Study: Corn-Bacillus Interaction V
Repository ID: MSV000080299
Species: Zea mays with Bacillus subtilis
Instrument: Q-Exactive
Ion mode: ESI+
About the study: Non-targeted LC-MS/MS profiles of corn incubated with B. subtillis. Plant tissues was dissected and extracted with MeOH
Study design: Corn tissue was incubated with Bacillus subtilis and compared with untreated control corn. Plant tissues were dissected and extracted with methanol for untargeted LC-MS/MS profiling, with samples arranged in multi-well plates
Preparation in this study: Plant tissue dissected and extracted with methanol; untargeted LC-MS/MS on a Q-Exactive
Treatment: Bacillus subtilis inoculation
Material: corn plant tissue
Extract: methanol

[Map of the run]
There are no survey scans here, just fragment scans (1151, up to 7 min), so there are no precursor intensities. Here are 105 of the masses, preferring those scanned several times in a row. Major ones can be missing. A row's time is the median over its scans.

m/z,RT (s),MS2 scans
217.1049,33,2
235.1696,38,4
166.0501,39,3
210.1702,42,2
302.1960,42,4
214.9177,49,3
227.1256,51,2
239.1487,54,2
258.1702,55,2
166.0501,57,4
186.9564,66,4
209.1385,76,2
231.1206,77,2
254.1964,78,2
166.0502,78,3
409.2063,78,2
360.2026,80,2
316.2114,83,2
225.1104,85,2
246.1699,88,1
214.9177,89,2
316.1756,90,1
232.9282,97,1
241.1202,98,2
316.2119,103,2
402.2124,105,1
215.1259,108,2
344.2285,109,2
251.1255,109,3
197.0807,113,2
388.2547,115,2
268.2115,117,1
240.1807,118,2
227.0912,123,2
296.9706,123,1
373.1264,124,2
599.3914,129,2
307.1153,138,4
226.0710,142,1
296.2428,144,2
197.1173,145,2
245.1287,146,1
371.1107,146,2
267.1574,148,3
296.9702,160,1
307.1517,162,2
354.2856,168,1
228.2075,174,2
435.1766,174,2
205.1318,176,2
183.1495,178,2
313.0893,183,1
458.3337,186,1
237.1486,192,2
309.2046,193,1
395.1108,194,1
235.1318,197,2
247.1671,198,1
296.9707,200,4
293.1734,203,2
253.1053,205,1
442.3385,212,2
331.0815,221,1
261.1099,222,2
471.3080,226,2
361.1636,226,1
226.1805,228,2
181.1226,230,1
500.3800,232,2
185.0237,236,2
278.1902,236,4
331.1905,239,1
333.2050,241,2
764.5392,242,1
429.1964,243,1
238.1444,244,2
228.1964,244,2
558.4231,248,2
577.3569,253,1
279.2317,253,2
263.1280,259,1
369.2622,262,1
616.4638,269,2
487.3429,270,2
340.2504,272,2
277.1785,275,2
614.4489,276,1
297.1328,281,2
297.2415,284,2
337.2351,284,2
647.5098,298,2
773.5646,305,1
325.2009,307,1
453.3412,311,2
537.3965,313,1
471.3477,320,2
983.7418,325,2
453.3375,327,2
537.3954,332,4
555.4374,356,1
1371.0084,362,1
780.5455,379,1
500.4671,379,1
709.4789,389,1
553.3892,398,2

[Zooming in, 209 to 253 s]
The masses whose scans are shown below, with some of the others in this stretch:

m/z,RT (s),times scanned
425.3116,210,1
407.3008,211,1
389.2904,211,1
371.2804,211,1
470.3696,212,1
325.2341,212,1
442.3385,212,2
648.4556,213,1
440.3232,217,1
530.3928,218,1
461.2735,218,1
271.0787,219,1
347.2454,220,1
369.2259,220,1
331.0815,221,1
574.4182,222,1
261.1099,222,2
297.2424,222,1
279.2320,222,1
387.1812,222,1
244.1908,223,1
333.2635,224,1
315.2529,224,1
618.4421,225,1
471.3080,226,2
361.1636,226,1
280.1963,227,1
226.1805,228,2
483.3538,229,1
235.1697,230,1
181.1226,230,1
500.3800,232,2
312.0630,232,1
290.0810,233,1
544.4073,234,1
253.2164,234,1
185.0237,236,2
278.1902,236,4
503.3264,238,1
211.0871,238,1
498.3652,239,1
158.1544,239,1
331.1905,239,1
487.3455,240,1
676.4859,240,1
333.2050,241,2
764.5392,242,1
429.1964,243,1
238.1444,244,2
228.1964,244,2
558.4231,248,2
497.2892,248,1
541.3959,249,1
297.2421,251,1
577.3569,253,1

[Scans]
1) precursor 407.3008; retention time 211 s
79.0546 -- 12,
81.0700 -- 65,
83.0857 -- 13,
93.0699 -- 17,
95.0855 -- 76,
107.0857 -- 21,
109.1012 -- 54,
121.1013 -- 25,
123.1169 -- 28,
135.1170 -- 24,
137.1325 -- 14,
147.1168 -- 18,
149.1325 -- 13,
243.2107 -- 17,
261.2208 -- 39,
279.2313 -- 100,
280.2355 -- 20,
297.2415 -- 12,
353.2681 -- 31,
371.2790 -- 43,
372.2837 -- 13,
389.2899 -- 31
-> Losses from the precursor: H2O to 389.2899, 2 H2O to 371.2790, 3 H2O to 353.2681. Tentatively the lipid MG 18:0;O3 (C21H42O7, [M+H]+). (p = 0.51)

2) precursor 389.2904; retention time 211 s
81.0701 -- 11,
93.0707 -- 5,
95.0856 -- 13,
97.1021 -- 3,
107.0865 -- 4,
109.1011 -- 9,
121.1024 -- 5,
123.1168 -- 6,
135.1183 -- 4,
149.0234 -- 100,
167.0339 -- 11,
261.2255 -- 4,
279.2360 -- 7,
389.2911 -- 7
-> Composition C21H41O6+; not identified further. This ion alone may not settle the call.

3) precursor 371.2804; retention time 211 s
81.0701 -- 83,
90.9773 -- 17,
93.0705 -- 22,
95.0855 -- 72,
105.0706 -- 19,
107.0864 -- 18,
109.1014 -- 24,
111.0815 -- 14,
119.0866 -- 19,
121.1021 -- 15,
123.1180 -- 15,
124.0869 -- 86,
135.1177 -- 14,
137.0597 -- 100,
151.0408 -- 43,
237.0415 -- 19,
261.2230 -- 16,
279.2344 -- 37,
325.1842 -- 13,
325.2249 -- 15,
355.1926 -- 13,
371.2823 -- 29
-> Comes out with scan 1, and the two masses fit one molecule, C21H42O7, as [M+H]+ there and [M+H-2H2O]+ here. From this scan alone: Small ions: 109.1014 C8H13+, 105.0706 C8H9+, 95.0855 C7H11+, 93.0705 C7H9+, 81.0701 C6H9+.

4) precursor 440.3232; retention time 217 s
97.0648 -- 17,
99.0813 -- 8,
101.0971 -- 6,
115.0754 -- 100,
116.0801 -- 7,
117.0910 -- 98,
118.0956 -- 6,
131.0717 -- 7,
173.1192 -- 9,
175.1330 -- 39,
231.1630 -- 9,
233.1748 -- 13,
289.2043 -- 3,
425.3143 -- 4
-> C21H46NO8+; most likely C21H42O8 as [M+NH4]+. No structure assigned. (p = 0.96). Class: Organooxygen compounds.
Structure candidates for C21H42O8 [M+NH4]+, most likely first:
CC(O)COC(C)COC(C)COC(C)COC(C)COC(C)COCC1CO1 (in silico), p=0.13
not listed, p=0.87

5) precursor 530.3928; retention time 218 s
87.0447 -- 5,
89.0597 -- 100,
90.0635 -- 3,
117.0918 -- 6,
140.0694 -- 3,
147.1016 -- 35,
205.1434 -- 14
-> C25H56NO10+; most likely C25H52O10 as [M+NH4]+. No structure assigned. (p = 0.94).
Structure candidates for C25H52O10 [M+NH4]+, most likely first:
CC(CO)OCC(C)OCC(C)OCC(C)OCC(C)OCC(C)OCC(C)OCCOCCO (in silico), p=0.08
COCC(O)COC(C)COC(C)COC(C)COC(C)COC(C)COC(C)COC(C)CO, p=0.03
not listed, p=0.89

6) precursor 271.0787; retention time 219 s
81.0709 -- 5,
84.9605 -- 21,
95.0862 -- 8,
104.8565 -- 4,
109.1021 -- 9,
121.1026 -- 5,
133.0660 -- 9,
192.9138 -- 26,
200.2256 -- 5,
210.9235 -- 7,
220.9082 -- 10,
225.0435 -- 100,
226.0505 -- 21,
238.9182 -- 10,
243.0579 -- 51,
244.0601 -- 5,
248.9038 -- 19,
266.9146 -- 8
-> No confident match or formula.

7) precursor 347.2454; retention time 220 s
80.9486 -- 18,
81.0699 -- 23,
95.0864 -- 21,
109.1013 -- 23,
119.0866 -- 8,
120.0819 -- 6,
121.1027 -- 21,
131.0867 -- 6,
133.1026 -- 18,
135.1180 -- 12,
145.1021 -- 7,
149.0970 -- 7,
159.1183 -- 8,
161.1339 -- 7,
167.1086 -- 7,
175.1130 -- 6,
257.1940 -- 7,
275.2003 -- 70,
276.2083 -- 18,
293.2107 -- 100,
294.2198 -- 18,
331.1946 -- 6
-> C18H35O6+; most likely C18H34O6 as [M+H]+. No structure assigned. (p = 0.96) Class: Fatty Acyls.

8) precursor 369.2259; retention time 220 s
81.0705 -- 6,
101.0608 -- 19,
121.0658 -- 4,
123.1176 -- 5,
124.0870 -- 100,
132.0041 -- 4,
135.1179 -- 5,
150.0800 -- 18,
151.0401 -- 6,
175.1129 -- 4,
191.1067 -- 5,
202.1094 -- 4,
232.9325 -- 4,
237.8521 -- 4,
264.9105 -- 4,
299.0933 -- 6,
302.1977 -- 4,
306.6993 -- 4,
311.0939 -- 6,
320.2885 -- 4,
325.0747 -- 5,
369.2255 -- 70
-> Appears at about the same time as scan 7, and together they fit one molecule, C18H34O6, as [M+H]+ there and [M+Na]+ here. That would make the ion C18H34NaO6+.

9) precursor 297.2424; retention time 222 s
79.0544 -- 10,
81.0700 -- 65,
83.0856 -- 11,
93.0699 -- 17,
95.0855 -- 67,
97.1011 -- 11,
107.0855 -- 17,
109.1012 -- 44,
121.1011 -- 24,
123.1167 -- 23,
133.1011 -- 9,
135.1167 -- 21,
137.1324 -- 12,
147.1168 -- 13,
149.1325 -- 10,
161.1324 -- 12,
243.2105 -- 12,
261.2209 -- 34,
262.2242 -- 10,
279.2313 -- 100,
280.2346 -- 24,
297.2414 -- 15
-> Composition C18H33O3+; not identified further. (p = 1.00)

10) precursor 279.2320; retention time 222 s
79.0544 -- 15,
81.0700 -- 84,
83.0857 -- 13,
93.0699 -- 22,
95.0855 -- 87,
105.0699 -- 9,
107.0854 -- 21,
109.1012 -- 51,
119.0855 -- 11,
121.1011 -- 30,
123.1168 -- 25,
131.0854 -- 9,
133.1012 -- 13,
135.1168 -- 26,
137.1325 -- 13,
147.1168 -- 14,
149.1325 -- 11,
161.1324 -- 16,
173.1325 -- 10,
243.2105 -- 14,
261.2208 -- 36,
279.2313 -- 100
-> Composition C18H31O2+; not identified further. (p = 1.00) Class: Fatty Acyls. Possibly formed in the source.

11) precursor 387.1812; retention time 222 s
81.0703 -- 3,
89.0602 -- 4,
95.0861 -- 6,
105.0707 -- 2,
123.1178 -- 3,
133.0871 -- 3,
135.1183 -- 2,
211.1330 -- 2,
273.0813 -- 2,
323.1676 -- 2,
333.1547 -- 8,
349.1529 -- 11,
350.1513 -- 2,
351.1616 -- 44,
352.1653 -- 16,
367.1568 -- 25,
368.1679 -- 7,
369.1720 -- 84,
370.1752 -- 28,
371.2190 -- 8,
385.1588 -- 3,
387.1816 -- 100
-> Losses from the precursor: H2O to 369.1720, 2 H2O to 351.1616. Small ions: 95.0861 C7H11+.

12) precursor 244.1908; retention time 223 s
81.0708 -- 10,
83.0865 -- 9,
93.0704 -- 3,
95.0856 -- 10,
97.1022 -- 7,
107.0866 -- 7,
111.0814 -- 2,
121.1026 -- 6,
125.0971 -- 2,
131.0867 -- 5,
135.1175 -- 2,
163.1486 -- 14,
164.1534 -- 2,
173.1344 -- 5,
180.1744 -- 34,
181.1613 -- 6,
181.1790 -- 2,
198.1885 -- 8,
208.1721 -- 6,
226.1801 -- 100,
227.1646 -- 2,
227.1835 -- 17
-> C13H26NO3+; most likely C13H25NO3 as [M+H]+. No structure assigned. (p = 0.97). Class: Fatty Acyls.
Structure candidates for C13H25NO3 [M+H]+, most likely first:
13-amino-13-oxotridecanoic acid, NC(=O)CCCCCCCCCCCC(=O)O (in silico), p=0.21
not listed, p=0.79

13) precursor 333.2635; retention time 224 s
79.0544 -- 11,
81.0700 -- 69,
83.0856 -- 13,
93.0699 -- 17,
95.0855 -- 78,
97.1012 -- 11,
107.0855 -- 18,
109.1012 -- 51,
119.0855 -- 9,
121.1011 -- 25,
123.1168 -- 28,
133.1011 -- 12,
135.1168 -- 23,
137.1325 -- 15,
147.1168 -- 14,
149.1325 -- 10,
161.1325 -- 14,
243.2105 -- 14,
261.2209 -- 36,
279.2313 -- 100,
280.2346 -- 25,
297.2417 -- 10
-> C18H37O5+; most likely C18H36O5 as [M+H]+. No structure assigned. (p = 1.00) Class: Fatty Acyls.

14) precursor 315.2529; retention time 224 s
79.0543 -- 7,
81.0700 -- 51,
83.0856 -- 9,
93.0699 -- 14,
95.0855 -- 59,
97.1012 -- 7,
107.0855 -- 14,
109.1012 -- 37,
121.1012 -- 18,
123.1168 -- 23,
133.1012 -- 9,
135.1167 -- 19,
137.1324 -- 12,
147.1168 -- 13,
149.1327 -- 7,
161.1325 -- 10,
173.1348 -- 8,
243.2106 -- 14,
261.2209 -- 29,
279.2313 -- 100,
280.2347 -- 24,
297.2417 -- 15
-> Appears at about the same time as scan 13, and the two masses fit one molecule, C18H36O5, as [M+H]+ there and [M+H-H2O]+ here. That would make the ion C18H35O4+.
Structure candidates for C18H34O4 [M+H]+, most likely first:
18-hydroxy-(9,10)-epoxy-octadecanoate, O=C(O)CCCCCCCC1OC1CCCCCCCCO, p=0.10
not listed, p=0.90

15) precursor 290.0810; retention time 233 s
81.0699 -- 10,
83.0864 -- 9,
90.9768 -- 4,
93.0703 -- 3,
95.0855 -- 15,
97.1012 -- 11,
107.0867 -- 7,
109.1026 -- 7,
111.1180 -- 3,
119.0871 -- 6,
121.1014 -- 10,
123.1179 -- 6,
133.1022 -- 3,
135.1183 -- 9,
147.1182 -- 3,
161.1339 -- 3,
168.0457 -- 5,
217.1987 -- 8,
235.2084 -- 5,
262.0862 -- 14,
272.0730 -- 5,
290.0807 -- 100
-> Losses from the precursor: CO to 262.0862. Composition C18H12NO3+; not identified further. This scan alone may not settle the call.

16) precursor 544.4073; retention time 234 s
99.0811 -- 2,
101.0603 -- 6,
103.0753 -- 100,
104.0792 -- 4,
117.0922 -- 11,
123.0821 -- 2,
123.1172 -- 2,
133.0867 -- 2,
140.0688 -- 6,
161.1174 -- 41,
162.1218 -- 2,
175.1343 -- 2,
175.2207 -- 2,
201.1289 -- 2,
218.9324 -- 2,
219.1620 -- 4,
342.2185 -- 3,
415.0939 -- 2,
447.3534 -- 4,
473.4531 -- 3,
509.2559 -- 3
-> C26H58NO10+; most likely C26H54O10 as [M+NH4]+. No structure assigned. (p = 0.96).
Structure candidates for C26H54O10 [M+NH4]+, most likely first:
CC(O)COC(C)COC(C)COC(C)COC(C)COC(C)COC(C)COC(C)COCCO (in silico), p=0.13
CC(CO)OCC(C)OCC(C)OCC(C)OCC(C)OCC(C)OCC(C)OCC(C)OCCO (in silico), p=0.08
not listed, p=0.79

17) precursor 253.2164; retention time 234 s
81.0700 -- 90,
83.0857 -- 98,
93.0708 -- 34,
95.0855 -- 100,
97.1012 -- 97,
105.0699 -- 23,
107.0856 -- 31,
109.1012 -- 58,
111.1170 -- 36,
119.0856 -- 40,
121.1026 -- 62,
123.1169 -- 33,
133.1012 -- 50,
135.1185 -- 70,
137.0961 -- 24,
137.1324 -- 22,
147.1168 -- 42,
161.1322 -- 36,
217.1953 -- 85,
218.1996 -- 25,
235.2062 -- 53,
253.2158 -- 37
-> Composition C16H29O2+; not identified further. (p = 1.00) Class: Fatty Acyls.

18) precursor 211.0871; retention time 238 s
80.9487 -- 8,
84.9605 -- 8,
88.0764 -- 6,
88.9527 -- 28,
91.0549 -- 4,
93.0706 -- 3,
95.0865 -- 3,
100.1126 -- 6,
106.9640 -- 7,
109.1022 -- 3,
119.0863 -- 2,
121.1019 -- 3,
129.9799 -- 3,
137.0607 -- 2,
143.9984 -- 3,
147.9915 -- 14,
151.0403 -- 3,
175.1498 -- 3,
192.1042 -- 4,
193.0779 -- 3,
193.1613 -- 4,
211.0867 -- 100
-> Best ion formula, uncertain: C13H11N2O+. This spectrum alone may not be enough to confirm it.

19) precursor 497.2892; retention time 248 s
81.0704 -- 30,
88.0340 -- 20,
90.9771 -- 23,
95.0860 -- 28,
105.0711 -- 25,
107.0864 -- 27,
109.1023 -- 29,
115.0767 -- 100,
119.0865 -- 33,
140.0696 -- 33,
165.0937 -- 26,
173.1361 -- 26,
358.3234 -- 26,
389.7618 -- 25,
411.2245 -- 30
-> Small ions: 119.0865 C9H11+, 107.0864 C8H11+, 95.0860 C7H11+, 81.0704 C6H9+.

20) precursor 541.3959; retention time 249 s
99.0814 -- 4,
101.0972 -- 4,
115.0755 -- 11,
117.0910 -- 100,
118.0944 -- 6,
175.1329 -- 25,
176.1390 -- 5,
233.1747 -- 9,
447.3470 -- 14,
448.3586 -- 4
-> Tentatively PPG (9), CC(O)COC(C)COC(C)COC(C)COC(C)COC(C)COC(C)COC(C)COC(C)CO (C27H56O10, [M+H]+). (p = 0.67). Class: Organooxygen compounds.
Structure candidates for C27H56O10 [M+H]+, most likely first:
PPG (9), CC(O)COC(C)COC(C)COC(C)COC(C)COC(C)COC(C)COC(C)COC(C)CO, p=0.67
not listed, p=0.33

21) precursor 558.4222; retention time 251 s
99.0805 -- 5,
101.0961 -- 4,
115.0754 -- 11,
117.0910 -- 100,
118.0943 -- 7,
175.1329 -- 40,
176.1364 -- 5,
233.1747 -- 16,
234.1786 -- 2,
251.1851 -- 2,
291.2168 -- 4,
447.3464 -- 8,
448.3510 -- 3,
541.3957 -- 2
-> Elutes with scan 20, and the two masses fit one molecule, C27H56O10, as [M+H]+ there and [M+NH4]+ here. Tentatively PPG (9), CC(O)COC(C)COC(C)COC(C)COC(C)COC(C)COC(C)COC(C)COC(C)CO (C27H56O10, [M+NH4]+). (p = 0.67). Class: Organooxygen compounds.
Structure candidates for C27H56O10 [M+NH4]+, most likely first:
PPG (9), CC(O)COC(C)COC(C)COC(C)COC(C)COC(C)COC(C)COC(C)COC(C)CO, p=0.67
not listed, p=0.33

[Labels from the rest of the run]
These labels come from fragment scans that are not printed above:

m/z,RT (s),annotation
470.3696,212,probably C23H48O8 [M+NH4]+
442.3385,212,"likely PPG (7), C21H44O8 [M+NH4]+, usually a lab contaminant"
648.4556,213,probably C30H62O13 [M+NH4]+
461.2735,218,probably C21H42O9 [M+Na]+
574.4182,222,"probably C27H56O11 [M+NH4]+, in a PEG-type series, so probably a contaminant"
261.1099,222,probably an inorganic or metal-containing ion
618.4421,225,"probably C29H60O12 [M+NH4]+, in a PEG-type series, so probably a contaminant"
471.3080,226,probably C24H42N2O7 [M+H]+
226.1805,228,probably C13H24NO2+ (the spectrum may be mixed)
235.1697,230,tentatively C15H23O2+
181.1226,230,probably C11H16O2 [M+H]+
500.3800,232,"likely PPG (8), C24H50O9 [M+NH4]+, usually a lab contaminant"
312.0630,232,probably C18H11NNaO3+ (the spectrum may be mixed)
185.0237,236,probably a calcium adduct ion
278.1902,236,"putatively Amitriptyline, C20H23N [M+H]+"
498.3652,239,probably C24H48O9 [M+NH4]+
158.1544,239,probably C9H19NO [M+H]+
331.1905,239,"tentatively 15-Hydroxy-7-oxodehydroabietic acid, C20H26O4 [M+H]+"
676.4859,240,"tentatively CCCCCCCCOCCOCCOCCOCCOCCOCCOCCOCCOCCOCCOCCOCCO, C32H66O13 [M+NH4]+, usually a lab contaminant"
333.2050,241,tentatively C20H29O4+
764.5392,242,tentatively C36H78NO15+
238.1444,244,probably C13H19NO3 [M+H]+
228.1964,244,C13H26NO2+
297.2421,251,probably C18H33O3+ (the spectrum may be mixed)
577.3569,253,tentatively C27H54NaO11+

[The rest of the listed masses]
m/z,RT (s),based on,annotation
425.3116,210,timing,"probably [M+H]+ of the molecule that gives 442.3385 (likely PPG (7)), usually a lab contaminant"
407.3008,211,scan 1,"tentatively MG 18:0;O3, C21H42O7 [M+H]+"
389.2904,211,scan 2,probably C21H41O6+
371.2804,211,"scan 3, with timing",probably [M+H-2H2O]+ of the molecule that gives 407.3008 (tentatively MG 18:0;O3)
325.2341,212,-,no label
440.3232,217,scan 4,probably C21H42O8 [M+NH4]+
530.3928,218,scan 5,"probably C25H52O10 [M+NH4]+, in a PEG-type series, so probably a contaminant"
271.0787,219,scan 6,no label
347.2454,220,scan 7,probably C18H34O6 [M+H]+
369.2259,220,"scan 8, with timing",probably [M+Na]+ of the molecule that gives 347.2454 (C18H34O6)
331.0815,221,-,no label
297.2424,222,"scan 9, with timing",probably [M+H-2H2O]+ of the molecule that gives 333.2635 (C18H36O5)
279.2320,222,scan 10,C18H31O2+
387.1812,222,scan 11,no label
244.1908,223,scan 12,probably C13H25NO3 [M+H]+
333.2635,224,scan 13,probably C18H36O5 [M+H]+
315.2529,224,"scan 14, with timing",probably [M+H-H2O]+ of the molecule that gives 333.2635 (C18H36O5)
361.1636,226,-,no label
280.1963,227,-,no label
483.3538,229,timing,"probably [M+H]+ of the molecule that gives 500.3800 (likely PPG (8)), usually a lab contaminant"
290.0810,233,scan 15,probably C18H12NO3+
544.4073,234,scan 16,"probably C26H54O10 [M+NH4]+, in a PEG-type series, so probably a contaminant"
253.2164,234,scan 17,C16H29O2+
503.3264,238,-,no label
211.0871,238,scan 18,tentatively C13H11N2O+
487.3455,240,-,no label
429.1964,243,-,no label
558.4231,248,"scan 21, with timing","probably [M+NH4]+ of the molecule that gives 541.3959 (tentatively PPG (9)), usually a lab contaminant"
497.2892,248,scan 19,no label
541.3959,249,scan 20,"tentatively PPG (9), C27H56O10 [M+H]+, usually a lab contaminant"

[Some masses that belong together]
- At 211 s, 2 masses probably come from one molecule, tentatively MG 18:0;O3 (C21H42O7): 407.3008 [M+H]+ and 371.2804 [M+H-2H2O]+.
- At 212 s, 2 masses probably come from one molecule, likely PPG (7) (C21H44O8), usually a lab contaminant: 442.3385 [M+NH4]+ and 425.3116 [M+H]+.
- At 220 s, 2 masses probably come from one molecule, C18H34O6: 347.2454 [M+H]+ and 369.2259 [M+Na]+.
- At 224 s, 3 masses probably come from one molecule, C18H36O5: 333.2635 [M+H]+, 315.2529 [M+H-H2O]+ and 297.2424 [M+H-2H2O]+.
- At 232 s, 2 masses probably come from one molecule, likely PPG (8) (C24H50O9), usually a lab contaminant: 500.3800 [M+NH4]+ and 483.3538 [M+H]+.
- At 249 s, 2 masses probably come from one molecule, tentatively PPG (9) (C27H56O10), usually a lab contaminant: 541.3959 [M+H]+ and 558.4231 [M+NH4]+.